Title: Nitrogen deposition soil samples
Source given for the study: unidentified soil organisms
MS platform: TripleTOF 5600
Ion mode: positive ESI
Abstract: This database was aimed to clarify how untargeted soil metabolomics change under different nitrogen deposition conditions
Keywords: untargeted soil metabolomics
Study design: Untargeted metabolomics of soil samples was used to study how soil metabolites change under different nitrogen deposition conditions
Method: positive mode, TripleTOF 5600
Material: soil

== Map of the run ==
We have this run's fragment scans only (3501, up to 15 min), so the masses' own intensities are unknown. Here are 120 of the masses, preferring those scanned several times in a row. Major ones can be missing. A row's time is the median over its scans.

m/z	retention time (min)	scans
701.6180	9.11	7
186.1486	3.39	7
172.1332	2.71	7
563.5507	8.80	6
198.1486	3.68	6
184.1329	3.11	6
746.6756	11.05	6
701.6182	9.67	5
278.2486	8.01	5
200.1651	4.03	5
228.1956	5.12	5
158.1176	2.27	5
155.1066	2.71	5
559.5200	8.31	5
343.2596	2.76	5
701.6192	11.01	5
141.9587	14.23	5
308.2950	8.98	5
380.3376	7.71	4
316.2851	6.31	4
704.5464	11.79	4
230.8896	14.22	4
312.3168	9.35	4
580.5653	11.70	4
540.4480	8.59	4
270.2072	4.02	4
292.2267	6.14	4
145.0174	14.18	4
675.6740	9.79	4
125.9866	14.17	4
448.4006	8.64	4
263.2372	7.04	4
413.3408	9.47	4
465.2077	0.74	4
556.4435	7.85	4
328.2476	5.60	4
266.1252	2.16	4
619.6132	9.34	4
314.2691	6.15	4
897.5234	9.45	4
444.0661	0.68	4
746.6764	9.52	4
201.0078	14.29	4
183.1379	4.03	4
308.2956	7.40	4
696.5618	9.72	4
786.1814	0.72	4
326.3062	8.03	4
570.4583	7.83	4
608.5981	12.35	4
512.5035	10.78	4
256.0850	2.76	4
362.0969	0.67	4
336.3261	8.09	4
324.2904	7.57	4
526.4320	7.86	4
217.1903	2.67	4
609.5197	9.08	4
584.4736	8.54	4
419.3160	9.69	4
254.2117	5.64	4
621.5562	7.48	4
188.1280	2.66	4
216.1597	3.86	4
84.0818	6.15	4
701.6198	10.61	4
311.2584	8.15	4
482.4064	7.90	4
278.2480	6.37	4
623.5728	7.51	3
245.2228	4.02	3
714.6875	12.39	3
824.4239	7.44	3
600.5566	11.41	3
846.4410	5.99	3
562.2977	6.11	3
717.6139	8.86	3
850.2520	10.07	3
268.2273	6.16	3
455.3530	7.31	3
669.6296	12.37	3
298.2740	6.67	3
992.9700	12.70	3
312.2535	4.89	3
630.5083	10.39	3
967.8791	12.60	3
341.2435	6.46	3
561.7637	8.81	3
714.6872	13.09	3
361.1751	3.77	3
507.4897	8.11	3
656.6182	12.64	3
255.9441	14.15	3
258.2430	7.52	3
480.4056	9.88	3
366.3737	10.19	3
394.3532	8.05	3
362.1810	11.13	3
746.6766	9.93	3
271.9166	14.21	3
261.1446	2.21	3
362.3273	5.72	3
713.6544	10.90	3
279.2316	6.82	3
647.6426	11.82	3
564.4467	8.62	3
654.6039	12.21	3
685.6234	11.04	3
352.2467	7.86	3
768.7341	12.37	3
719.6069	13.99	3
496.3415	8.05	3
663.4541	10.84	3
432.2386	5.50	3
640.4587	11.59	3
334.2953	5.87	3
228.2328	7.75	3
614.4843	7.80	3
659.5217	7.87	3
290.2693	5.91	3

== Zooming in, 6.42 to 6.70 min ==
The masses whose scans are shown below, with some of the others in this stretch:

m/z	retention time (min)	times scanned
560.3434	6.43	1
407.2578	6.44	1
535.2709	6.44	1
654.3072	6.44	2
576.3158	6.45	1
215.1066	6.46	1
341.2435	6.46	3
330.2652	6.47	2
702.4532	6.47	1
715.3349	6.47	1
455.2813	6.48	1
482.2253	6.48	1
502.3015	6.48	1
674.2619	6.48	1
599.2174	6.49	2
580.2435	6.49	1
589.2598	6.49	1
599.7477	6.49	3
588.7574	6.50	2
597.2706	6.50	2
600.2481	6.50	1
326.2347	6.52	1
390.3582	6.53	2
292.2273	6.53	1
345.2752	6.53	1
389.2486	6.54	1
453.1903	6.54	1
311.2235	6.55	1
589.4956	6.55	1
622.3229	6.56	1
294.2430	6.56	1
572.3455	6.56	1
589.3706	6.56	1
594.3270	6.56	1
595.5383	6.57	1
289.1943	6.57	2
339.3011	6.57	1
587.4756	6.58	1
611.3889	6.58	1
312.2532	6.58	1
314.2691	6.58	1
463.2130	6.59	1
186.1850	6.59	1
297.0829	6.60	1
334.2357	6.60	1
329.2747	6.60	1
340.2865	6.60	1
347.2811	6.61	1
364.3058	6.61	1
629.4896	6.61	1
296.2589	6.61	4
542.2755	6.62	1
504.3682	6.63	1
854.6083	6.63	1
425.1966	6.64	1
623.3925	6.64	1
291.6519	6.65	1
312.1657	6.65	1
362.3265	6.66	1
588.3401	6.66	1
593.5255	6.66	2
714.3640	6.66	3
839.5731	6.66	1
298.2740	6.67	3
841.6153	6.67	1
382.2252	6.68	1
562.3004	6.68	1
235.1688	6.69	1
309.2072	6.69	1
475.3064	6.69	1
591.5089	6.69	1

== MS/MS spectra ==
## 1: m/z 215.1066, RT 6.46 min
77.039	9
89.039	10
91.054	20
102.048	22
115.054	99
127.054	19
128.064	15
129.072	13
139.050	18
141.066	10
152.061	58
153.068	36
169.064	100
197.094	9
Likely formula C14H14O2 ([M+H]+, ion C14H15O2+).
Fragment ions:
77.039: C6H5+ (loss of C8H10O2)
89.039: C7H5+ (loss of C7H10O2)
91.054: C7H7+ (loss of C7H8O2)
115.054: C9H7+ (loss of C5H8O2)
127.054: C10H7+ (loss of C4H8O2)
152.061: C12H8+•
169.064: C12H9O+ (loss of C2H6O)

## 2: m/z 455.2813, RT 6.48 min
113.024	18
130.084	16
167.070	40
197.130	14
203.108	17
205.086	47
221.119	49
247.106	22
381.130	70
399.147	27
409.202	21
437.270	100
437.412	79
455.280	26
Precursor loses H2O to 437.270. By mass alone: 113.024 C5H5O3+.

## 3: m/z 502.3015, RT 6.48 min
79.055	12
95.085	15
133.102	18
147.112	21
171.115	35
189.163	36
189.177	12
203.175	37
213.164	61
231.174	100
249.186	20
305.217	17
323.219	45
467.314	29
Likely formula C25H40O9 ([M+NH4]+, ion C25H44NO9+).
Fragment ions:
79.055: C6H7+
95.085: C7H11+
133.102: C10H13+
189.163: C14H21+
213.164: C16H21+
231.174: C16H23O+
249.186: C16H25O2+

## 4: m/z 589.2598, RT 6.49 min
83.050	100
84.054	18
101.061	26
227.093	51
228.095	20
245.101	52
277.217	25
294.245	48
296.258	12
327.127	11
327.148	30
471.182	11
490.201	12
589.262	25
By mass alone: 83.050 C5H7O+.

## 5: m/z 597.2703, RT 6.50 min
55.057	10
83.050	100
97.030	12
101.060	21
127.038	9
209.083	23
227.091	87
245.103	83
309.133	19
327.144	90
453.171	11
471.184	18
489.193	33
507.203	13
By mass alone: 97.030 C5H5O2+, 83.050 C5H7O+.

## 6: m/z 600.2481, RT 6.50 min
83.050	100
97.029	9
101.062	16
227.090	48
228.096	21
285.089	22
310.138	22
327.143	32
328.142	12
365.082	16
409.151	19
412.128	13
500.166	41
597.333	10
By mass alone: 97.029 C5H5O2+, 83.050 C5H7O+.

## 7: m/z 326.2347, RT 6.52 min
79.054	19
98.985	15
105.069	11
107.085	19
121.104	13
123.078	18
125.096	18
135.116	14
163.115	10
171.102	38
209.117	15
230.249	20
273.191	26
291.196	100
Ion formula probably C18H32NO4+. A better scan would help confirm this.
Fragment ions:
79.054: C6H7+
107.085: C8H11+
125.096: C8H13O+
135.116: C10H15+ (loss of C8H17NO4)
171.102: C9H15O3+ (loss of C9H17NO)
209.117: C12H17O3+ (loss of C6H15NO)
291.196: C18H27O3+ (loss of H2O + NH3)

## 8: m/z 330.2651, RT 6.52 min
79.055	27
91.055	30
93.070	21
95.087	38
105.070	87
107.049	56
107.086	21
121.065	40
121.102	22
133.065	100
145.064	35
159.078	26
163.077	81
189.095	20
Ion formula probably C18H36NO4+.
Fragment ions:
79.055: C6H7+
91.055: C7H7+
93.070: C7H9+
105.070: C8H9+
107.049: C7H7O+
107.086: C8H11+
121.065: C8H9O+
121.102: C9H13+
133.065: C9H9O+
145.064: C10H9O+
163.077: C10H11O2+

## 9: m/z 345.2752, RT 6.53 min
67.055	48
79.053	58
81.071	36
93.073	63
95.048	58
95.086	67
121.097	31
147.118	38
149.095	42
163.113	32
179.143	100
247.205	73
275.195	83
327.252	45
By mass alone: 121.097 C4H13N2O2+, 95.086 C7H11+, 81.071 C6H9+, 67.055 C5H7+.

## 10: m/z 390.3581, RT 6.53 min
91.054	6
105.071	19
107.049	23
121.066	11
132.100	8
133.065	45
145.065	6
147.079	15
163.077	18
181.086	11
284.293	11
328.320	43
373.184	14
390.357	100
Ion formula probably C22H48NO4+.

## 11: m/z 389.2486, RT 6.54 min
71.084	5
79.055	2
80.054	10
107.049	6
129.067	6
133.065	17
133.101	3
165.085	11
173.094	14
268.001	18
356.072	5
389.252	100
By mass alone: 133.101 C10H13+, 79.055 C6H7+.

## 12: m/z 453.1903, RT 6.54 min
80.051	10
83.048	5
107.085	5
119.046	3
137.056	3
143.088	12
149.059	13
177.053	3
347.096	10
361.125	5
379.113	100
Ion formula C26H29O7+; adduct and structure open. A better scan would help confirm this. Much of the strong signal is not assigned to this ion.

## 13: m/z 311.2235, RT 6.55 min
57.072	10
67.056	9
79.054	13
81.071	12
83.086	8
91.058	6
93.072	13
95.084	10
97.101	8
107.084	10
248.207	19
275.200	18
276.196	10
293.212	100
Ion formula C18H31O4+; adduct and structure open.
Fragment ions:
79.054: C6H7+
81.071: C6H9+
83.086: C6H11+
97.101: C7H13+
275.200: C18H27O2+ (loss of 2 H2O)
293.212: C18H29O3+ (loss of H2O)

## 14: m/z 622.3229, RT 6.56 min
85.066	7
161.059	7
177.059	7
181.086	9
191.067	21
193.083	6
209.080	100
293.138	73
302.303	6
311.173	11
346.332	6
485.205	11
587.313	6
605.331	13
Likely formula C32H44O11 ([M+NH4]+, ion C32H48NO11+).
Fragment ions:
181.086: C10H13O3+
209.080: C11H13O4+
293.138: C16H21O5+
311.173: C16H25NO5+•
485.205: C23H33O11+ (loss of C9H15N)
Chance of each structure for C32H44O11 [M+NH4]+:
0.34 COc1cc(C(O)C(COC(=O)CC(C)C)Oc2c(OC)cc(C=CCOC(=O)CC(C)C)cc2OC)cc(OC)c1O
0.03 COc1cc(C(OC(=O)CC(C)C)C(C)Oc2c(OC)cc(C(O)C(C)OC(=O)CC(C)C)cc2OC)cc2c1OCO2 (in silico)
0.63 not listed

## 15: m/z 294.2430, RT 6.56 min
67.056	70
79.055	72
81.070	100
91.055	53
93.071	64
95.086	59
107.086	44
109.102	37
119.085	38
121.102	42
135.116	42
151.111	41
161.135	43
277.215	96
Ion formula C18H32NO2+; adduct and structure open.
Fragment ions:
79.055: C6H7+
81.070: C6H9+
91.055: C7H7+
93.071: C7H9+
95.086: C7H11+ (loss of C11H21NO2)
107.086: C8H11+ (loss of C10H21NO2)
109.102: C8H13+ (loss of C10H19NO2)
119.085: C9H11+ (loss of C9H21NO2)
121.102: C9H13+ (loss of C9H19NO2)
135.116: C10H15+ (loss of C8H17NO2)
151.111: C10H15O+ (loss of C8H17NO)
277.215: C18H29O2+ (loss of NH3)

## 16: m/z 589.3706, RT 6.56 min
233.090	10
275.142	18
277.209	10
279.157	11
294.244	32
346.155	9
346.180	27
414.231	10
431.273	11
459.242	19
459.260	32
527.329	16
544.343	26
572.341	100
Ion formula probably C30H49N6O6+. Likely class: Carboxylic acids and derivatives.
Fragment ions:
294.244: C18H32NO2+
346.180: C20H26O5+•
414.231: C27H30N2O2+•
431.273: C28H35N2O2+
459.260: C24H35N4O5+ (loss of C6H14N2O)
572.341: C30H46N5O6+ (loss of NH3)

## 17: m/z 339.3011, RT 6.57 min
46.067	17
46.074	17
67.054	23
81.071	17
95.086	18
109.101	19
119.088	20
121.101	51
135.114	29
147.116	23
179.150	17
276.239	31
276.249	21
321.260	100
By mass alone: 121.101 C9H13+, 109.101 C8H13+, 95.086 C7H11+, 81.071 C6H9+, 67.054 C5H7+.

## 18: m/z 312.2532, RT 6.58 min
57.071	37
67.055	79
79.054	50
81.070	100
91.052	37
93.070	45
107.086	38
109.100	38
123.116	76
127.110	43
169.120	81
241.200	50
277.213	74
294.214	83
Ion formula C18H34NO3+; adduct and structure open.

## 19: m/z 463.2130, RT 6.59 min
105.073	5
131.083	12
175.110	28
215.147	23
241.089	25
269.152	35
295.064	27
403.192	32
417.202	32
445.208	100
Ion formula probably C29H27N4O2+.

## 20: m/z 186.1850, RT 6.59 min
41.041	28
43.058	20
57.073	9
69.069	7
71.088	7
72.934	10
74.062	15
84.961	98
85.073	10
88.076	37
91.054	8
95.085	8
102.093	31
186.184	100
Ion formula probably C11H24NO+. A better scan would help confirm this. Much of the strong signal is not assigned to this ion.

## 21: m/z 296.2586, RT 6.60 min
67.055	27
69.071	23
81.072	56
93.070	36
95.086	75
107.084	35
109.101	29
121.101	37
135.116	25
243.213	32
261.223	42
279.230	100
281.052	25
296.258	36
Ion formula C18H34NO2+; adduct and structure open.
Fragment ions:
67.055: C5H7+
69.071: C5H9+
93.070: C7H9+
95.086: C7H11+
109.101: C8H13+ (loss of C10H21NO2)
121.101: C9H13+ (loss of C9H21NO2)
261.223: C18H29O+ (loss of H2O + NH3)
279.230: C18H31O2+ (loss of NH3)
296.258: C18H34NO2+ precursor

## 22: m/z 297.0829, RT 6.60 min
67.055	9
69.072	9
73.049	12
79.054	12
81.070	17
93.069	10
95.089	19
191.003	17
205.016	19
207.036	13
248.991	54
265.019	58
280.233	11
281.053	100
Reads as siloxane background ion.

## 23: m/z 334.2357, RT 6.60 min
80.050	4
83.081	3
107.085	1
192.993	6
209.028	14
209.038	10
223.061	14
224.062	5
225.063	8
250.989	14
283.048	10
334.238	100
Ion formula C18H33NNaO3+; adduct and structure open. This ion alone may not settle the call.

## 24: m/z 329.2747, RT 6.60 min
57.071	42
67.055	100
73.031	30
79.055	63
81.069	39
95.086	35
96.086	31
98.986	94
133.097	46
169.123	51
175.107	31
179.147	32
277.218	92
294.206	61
By mass alone: 95.086 C7H11+, 81.069 C6H9+, 79.055 C6H7+, 67.055 C5H7+.

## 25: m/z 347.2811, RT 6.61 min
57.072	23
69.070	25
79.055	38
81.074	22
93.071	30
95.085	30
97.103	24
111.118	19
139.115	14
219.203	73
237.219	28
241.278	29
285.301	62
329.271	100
Ion formula probably C19H39O5+. This ion alone may not settle the call.

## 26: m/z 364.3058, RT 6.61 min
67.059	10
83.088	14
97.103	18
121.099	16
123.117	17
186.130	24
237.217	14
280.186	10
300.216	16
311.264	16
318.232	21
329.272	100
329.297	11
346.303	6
Ion formula probably C19H42NO5+.

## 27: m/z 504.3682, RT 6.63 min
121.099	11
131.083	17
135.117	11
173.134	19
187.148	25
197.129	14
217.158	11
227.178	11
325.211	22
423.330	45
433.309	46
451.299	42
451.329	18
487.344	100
Ion formula probably C30H50NO5+.
Fragment ions:
135.117: C10H15+
187.148: C14H19+
217.158: C15H21O+
227.178: C17H23+
433.309: C30H41O2+
451.329: C26H45NO5+•
487.344: C30H47O5+ (loss of NH3)
Chance of each structure for C30H46O5 [M+NH4]+:
0.09 21-Hydroxygypsogenin, CC1(C)CC2C3=CCC4C5(C)CCC(O)C(C)(C=O)C5CCC4(C)C3(C)CCC2(C(=O)O)CC1O
0.04 Bassic acid, CC1(C)CCC2(C(=O)O)CCC3(C)C(=CCC4C5(C)CC(O)C(O)C(C)(CO)C5=CCC43C)C2C1
0.87 not listed

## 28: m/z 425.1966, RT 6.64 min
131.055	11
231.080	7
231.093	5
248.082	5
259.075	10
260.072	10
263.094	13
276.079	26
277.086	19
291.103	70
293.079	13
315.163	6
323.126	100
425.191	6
Ion formula C25H29O6+; adduct and structure open. A better scan would help confirm this.

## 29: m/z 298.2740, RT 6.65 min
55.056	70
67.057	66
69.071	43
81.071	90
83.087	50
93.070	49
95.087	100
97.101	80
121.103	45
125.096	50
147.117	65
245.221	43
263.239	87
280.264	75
Likely formula C18H35NO2 ([M+H]+, ion C18H36NO2+).
Fragment ions:
69.071: C5H9+
81.071: C6H9+
93.070: C7H9+
97.101: C7H13+
125.096: C8H13O+ (loss of C10H23NO)
147.117: C11H15+
263.239: C18H31O+ (loss of H2O + NH3)
280.264: C18H34NO+ (loss of H2O)

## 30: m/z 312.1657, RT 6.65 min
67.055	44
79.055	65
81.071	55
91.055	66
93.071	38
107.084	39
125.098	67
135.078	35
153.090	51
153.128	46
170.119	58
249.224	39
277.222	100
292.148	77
Ion formula probably C12H26NO8+. This spectrum alone may not be enough to confirm it. Much of the strong signal is not assigned to this ion.

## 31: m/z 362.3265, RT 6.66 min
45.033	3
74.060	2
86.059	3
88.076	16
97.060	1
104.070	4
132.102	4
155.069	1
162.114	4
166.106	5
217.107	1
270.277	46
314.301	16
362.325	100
Ion formula C20H44NO4+; adduct and structure open. A better scan would help confirm this.

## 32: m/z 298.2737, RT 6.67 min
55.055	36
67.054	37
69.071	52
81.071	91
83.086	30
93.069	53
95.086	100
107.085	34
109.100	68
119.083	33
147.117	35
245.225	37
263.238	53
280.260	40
Ion formula C18H36NO2+; adduct and structure open.
Fragment ions:
55.055: C4H7+
67.054: C5H7+
69.071: C5H9+
81.071: C6H9+
83.086: C6H11+
95.086: C7H11+
107.085: C8H11+
109.100: C8H13+ (loss of C10H23NO2)
147.117: C11H15+
245.225: C18H29+ (loss of 2 H2O + NH3)
263.238: C18H31O+ (loss of H2O + NH3)

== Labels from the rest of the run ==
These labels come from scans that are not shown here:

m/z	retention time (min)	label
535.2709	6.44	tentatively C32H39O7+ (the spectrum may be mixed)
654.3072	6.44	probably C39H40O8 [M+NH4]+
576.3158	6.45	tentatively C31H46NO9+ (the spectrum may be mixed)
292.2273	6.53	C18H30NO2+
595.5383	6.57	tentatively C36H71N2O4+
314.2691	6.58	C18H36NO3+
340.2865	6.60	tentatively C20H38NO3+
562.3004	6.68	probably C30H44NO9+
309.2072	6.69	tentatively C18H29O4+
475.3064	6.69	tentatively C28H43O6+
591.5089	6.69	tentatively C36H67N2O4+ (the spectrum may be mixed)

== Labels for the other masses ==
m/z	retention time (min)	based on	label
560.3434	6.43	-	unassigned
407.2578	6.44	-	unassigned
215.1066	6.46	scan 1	probably C14H14O2 [M+H]+
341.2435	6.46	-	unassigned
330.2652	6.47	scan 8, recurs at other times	tentatively C18H36NO4+ (perhaps background, or a peak's tail)
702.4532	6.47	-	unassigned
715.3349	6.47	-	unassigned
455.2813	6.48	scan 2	unassigned
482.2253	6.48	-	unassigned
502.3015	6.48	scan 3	probably C25H40O9 [M+NH4]+
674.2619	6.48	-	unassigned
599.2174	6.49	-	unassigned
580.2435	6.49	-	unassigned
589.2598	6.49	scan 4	unassigned
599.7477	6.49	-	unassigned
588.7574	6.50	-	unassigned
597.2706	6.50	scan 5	unassigned
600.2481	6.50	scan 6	unassigned
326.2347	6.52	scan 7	tentatively C18H32NO4+
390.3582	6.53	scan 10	tentatively C22H48NO4+
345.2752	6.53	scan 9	unassigned
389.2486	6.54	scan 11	unassigned
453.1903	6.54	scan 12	probably C26H29O7+ (the spectrum may be mixed)
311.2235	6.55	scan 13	C18H31O4+
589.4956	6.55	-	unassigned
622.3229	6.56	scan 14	probably C32H44O11 [M+NH4]+
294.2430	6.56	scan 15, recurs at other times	C18H32NO2+ (perhaps background, or a peak's tail)
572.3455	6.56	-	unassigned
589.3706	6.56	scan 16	tentatively C30H49N6O6+
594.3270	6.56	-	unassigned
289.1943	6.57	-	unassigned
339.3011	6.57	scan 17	unassigned
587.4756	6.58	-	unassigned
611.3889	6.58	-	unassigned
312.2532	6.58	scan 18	probably C18H34NO3+
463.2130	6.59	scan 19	tentatively C29H27N4O2+
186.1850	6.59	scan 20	tentatively C11H24NO+ (the spectrum may be mixed)
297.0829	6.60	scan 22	probably a siloxane background ion
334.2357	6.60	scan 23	probably C18H33NNaO3+
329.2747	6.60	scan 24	unassigned
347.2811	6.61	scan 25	tentatively C19H39O5+
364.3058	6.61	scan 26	tentatively C19H42NO5+
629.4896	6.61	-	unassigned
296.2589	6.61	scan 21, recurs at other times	C18H34NO2+ (perhaps background, or a peak's tail)
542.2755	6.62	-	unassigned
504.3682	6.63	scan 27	tentatively C30H50NO5+
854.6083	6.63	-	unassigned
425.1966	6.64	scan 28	probably C25H29O6+
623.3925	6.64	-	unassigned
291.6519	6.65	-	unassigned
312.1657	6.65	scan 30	tentatively C12H26NO8+ (the spectrum may be mixed)
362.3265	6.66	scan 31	probably C20H44NO4+
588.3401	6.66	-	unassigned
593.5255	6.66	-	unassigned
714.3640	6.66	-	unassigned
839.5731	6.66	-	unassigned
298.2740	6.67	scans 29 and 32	probably C18H35NO2 [M+H]+
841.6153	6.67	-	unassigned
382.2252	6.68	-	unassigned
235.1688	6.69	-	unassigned